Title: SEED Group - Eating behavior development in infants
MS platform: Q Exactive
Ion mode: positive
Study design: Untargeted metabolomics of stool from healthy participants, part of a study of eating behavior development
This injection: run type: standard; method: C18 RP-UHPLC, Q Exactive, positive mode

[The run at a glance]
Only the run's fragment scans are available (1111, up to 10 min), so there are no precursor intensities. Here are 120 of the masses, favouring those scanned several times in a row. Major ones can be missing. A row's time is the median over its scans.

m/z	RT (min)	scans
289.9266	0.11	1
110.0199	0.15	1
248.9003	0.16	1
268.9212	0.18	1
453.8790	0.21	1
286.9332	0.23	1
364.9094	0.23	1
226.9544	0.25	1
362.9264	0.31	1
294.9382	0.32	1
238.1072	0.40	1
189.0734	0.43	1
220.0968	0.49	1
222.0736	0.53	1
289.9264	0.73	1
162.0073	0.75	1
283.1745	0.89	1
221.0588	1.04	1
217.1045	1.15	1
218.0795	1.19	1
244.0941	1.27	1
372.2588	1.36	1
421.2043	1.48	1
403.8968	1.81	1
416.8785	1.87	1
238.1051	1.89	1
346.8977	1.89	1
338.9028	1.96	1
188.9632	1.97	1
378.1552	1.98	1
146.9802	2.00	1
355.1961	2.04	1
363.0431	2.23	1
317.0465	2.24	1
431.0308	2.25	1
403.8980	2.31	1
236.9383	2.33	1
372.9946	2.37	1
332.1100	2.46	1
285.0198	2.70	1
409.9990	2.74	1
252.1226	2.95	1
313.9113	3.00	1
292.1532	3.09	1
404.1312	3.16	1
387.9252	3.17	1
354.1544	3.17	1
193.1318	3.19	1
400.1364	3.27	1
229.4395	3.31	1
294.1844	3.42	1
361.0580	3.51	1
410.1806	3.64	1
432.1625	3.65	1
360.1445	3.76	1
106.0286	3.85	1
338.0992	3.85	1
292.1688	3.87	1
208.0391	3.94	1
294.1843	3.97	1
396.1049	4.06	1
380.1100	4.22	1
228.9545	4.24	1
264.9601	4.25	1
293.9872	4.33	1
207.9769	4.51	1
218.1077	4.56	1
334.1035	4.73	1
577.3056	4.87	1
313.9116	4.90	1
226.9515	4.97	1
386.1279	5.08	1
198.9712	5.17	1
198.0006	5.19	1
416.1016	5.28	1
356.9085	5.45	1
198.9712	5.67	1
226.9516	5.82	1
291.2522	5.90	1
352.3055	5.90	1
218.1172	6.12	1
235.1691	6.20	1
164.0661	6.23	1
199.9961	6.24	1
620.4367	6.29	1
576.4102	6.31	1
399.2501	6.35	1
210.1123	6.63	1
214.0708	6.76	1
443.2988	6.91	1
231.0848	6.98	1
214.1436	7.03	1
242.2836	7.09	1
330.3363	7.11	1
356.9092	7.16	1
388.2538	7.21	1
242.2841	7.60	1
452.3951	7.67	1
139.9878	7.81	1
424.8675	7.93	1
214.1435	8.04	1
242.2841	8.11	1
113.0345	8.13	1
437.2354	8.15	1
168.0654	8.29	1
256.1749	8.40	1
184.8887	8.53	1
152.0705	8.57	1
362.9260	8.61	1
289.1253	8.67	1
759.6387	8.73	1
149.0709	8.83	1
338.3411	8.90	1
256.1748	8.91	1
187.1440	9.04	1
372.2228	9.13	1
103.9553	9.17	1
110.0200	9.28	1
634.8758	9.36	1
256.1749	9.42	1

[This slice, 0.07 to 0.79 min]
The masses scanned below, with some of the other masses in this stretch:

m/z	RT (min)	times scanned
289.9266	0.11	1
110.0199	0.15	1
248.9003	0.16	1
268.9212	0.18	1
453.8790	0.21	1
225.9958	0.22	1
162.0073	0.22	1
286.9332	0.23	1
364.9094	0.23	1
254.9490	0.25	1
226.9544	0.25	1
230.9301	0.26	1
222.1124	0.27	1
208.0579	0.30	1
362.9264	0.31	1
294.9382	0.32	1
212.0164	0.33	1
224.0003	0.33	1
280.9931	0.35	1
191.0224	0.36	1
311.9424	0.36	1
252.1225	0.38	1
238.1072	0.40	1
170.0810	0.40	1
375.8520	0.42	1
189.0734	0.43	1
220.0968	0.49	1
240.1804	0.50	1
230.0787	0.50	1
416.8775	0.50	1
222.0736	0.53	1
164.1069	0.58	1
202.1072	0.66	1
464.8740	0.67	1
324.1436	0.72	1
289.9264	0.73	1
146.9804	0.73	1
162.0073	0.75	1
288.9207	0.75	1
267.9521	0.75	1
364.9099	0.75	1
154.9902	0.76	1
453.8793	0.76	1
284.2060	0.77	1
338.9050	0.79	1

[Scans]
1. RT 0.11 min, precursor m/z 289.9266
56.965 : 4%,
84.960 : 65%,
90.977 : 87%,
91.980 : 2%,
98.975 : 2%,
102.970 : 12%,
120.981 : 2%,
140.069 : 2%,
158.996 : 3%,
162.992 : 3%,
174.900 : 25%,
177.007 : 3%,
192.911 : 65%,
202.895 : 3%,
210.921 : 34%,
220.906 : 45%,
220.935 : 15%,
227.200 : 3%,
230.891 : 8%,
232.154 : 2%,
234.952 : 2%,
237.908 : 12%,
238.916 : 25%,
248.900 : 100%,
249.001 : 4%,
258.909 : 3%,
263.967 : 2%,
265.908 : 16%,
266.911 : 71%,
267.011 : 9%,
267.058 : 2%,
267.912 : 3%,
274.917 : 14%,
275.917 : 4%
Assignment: Likely inorganic or metal-containing ion.

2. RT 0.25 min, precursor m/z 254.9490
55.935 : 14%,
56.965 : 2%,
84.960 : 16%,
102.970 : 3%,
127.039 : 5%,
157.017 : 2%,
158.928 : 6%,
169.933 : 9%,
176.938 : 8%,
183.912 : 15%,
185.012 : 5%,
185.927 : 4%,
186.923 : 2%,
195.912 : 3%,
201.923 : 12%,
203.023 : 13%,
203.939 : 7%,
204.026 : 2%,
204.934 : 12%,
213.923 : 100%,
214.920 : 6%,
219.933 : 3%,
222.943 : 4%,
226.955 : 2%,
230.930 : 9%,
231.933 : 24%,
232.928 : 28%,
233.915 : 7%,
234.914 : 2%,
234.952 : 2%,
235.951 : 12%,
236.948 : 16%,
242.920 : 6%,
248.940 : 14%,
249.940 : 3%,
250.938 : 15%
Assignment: Likely inorganic or metal-containing ion.

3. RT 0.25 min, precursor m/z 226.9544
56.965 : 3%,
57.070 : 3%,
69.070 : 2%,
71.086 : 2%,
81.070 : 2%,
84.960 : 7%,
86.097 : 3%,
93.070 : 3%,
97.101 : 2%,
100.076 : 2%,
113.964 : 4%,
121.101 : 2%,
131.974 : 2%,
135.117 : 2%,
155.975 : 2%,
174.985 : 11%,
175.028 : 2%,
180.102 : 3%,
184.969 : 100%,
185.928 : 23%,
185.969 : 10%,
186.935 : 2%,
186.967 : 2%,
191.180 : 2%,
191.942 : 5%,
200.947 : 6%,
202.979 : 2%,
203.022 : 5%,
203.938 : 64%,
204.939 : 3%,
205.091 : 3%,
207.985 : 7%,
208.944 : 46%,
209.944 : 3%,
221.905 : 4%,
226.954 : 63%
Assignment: Likely salt cluster ion.

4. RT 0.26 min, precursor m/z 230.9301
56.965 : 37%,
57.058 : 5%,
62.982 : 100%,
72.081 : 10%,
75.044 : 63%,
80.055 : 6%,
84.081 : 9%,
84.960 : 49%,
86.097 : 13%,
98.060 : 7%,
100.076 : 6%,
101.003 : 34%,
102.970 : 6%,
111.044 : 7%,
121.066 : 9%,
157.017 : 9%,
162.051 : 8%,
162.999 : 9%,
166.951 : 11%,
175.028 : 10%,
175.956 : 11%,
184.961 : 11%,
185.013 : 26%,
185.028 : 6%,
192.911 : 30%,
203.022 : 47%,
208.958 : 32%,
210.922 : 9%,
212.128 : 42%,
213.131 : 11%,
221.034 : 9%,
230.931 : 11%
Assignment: No formula scored well. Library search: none.

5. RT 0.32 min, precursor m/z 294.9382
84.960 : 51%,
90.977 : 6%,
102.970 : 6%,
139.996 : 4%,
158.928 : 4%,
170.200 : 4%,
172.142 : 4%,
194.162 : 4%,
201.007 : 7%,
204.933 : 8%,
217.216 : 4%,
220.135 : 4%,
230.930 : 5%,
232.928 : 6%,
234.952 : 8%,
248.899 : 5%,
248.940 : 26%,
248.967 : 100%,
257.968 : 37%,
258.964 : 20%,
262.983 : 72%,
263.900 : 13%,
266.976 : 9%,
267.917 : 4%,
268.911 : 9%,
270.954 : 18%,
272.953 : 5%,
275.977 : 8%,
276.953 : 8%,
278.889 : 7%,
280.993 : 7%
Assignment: Likely salt cluster ion.

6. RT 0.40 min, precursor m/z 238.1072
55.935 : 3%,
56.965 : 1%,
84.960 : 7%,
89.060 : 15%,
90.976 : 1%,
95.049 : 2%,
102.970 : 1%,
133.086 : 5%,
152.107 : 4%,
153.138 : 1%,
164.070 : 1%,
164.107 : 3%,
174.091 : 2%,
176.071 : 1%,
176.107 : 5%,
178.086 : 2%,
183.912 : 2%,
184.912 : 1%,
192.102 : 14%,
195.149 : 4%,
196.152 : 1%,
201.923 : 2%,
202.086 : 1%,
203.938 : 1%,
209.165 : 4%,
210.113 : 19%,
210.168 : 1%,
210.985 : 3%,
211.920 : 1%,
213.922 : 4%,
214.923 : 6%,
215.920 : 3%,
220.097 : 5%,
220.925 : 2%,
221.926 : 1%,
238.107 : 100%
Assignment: Ion formula C12H16NO4+; adduct and structure open.
Peaks:
  89.060 = C4H9O2+
  95.049 = C6H7O+
  133.086 = C6H13O3+
  152.107 = C9H14NO+ loss of C3H2O3
  164.070 = C9H10NO2+ loss of C3H6O2
  164.107 = C10H14NO+ loss of C2H2O3
  174.091 = C11H12NO+ loss of CH2O2 + H2O
  176.071 = C10H10NO2+ loss of C2H6O2
  176.107 = C11H14NO+ loss of CH2O3
  178.086 = C10H12NO2+ loss of C2H4O2
  192.102 = C11H14NO2+ loss of CH2O2
  202.086 = C12H12NO2+ loss of 2 H2O
  210.113 = C11H16NO3+ loss of CO
  220.097 = C12H14NO3+ loss of H2O
  238.107 = C12H16NO4+ (precursor)

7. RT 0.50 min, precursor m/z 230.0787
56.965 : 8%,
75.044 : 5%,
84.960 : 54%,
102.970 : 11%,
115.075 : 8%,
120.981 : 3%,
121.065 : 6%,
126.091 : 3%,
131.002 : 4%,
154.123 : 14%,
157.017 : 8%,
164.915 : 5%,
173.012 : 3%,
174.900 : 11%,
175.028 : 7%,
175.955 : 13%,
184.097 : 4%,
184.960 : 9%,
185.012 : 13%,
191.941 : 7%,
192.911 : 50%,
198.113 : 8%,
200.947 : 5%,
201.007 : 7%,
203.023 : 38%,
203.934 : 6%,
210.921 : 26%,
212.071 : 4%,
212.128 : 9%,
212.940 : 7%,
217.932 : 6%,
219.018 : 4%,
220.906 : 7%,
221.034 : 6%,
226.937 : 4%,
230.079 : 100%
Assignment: Ion formula C11H13NNaO3+; adduct and structure open. Another ion of the same compound would help confirm this. Some main peaks are unassigned, so the spectrum may be mixed.

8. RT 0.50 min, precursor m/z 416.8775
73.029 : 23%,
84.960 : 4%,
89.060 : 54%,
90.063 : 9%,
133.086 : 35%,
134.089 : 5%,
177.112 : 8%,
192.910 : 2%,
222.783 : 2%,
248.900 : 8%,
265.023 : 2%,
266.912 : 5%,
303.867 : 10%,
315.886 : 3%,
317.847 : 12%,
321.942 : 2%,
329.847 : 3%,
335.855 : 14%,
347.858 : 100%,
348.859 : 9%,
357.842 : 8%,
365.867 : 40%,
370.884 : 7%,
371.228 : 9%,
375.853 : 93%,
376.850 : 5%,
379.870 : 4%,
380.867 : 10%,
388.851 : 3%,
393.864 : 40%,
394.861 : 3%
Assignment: Likely inorganic or metal-containing ion.

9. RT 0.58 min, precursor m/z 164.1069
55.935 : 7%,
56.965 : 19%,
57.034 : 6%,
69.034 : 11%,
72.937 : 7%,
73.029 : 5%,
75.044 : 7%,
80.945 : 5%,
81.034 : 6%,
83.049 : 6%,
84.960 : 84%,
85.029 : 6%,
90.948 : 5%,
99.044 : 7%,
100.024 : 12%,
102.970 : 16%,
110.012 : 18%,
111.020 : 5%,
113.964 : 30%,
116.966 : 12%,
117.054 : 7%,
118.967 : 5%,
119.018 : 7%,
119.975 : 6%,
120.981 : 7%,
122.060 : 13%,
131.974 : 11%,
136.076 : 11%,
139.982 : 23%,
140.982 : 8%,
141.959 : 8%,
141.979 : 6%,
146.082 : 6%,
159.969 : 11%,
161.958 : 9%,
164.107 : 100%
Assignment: Best ion formula, uncertain: C10H14NO+. This scan alone may not settle the call. Some main peaks are unassigned, so the spectrum may be mixed.

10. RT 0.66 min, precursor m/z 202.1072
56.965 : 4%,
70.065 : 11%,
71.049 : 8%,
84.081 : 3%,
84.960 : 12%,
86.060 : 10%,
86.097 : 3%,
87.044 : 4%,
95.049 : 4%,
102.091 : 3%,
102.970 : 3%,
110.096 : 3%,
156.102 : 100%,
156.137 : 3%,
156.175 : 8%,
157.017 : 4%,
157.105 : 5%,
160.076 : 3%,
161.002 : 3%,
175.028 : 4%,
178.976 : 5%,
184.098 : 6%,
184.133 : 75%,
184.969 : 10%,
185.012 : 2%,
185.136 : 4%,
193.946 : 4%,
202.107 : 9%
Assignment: Likely formula C9H15NO4 ([M+H]+, ion C9H16NO4+).
Peaks:
  70.065 = C4H8N+
  71.049 = C4H7O+
  86.060 = C4H8NO+
  87.044 = C4H7O2+
  156.102 = C8H14NO2+ loss of CH2O2
  202.107 = C9H16NO4+ (precursor)

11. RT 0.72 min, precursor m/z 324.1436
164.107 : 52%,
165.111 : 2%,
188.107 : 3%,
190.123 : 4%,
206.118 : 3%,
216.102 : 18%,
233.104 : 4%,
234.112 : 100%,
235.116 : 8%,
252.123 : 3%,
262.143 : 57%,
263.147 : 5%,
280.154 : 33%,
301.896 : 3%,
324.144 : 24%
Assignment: Best ion formula, uncertain: C16H22NO6+.
Peaks:
  164.107 = C10H14NO+
  190.123 = C12H16NO+
  216.102 = C13H14NO2+
  234.112 = C13H16NO3+ loss of C3H6O3
  262.143 = C15H20NO3+ loss of CH2O3
  280.154 = C15H22NO4+ loss of CO2
  324.144 = C16H22NO6+ (precursor)

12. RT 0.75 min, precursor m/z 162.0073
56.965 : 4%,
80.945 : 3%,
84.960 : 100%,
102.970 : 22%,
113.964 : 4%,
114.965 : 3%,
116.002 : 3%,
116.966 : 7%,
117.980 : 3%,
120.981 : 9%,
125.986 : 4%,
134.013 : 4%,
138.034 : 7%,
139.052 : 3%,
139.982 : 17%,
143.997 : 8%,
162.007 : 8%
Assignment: Likely metal adduct ion.

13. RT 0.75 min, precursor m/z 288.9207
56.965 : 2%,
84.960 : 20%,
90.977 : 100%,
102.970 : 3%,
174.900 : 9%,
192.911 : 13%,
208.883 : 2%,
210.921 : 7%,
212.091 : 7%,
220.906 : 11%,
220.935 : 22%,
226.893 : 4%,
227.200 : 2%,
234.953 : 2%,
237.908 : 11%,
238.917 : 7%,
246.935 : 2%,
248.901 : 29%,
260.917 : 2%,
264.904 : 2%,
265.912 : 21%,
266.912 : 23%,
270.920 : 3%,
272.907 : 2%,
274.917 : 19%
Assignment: Likely inorganic or metal-containing ion.

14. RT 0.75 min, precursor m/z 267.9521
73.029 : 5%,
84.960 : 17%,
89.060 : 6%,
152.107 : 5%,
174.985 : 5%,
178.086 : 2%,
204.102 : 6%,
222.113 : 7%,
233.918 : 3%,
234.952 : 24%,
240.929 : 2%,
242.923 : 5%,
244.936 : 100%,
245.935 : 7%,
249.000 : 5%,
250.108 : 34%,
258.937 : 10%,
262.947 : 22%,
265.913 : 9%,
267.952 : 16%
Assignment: Likely inorganic or metal-containing ion. This scan alone may not settle the call.

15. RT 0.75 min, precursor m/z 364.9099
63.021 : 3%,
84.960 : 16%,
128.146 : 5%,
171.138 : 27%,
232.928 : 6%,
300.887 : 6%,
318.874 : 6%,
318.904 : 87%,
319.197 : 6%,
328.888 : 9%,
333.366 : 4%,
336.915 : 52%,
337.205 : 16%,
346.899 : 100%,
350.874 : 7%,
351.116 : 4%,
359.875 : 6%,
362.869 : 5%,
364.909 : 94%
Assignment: Likely inorganic or metal-containing ion.

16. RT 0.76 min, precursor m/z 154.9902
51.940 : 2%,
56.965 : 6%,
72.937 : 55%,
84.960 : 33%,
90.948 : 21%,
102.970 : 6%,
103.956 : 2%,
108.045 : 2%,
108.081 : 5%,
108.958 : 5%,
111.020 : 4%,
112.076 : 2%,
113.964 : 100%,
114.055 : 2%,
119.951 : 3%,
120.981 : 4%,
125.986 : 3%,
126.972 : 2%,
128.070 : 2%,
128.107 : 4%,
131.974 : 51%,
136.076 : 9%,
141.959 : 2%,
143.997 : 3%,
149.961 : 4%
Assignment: Likely inorganic or metal-containing ion.

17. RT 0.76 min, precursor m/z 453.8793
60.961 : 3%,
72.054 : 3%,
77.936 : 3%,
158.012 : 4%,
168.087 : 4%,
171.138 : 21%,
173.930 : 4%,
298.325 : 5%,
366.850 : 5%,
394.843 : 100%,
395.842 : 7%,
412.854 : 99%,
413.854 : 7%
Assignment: Likely inorganic or metal-containing ion.

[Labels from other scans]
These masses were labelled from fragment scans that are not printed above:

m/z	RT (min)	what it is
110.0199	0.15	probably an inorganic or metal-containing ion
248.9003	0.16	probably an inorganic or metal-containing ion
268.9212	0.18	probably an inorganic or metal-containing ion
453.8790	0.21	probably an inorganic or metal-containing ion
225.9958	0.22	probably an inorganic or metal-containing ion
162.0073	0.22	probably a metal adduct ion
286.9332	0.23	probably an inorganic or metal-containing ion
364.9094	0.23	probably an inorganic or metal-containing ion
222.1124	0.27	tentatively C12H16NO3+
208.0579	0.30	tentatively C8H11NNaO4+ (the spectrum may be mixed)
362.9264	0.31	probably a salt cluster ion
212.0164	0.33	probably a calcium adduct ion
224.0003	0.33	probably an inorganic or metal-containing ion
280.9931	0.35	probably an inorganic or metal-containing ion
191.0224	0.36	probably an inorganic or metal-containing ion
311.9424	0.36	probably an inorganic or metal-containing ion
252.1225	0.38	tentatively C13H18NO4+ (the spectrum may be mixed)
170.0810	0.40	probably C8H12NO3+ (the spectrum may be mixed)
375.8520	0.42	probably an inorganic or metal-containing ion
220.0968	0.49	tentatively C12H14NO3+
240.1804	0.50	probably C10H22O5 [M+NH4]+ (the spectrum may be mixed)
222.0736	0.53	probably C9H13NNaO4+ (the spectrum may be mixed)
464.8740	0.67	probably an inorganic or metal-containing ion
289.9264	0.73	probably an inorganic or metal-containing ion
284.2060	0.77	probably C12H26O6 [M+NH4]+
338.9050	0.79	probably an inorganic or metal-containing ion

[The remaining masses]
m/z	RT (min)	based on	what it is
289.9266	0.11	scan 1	probably an inorganic or metal-containing ion
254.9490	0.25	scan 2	probably an inorganic or metal-containing ion
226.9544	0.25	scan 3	probably a salt cluster ion
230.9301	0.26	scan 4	unlabelled
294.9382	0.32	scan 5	probably a salt cluster ion
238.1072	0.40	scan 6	C12H16NO4+
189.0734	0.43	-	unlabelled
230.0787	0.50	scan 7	probably C11H13NNaO3+ (the spectrum may be mixed)
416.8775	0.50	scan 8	probably an inorganic or metal-containing ion
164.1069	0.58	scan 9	tentatively C10H14NO+ (the spectrum may be mixed)
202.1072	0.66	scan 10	probably C9H15NO4 [M+H]+
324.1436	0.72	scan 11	tentatively C16H22NO6+
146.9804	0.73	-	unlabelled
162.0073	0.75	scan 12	probably a metal adduct ion
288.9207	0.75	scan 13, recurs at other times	probably an inorganic or metal-containing ion (perhaps background, or a peak's tail)
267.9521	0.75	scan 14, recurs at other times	probably an inorganic or metal-containing ion (perhaps background, or a peak's tail)
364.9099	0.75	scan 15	probably an inorganic or metal-containing ion
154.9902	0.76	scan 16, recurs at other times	probably an inorganic or metal-containing ion (perhaps background, or a peak's tail)
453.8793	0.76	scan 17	probably an inorganic or metal-containing ion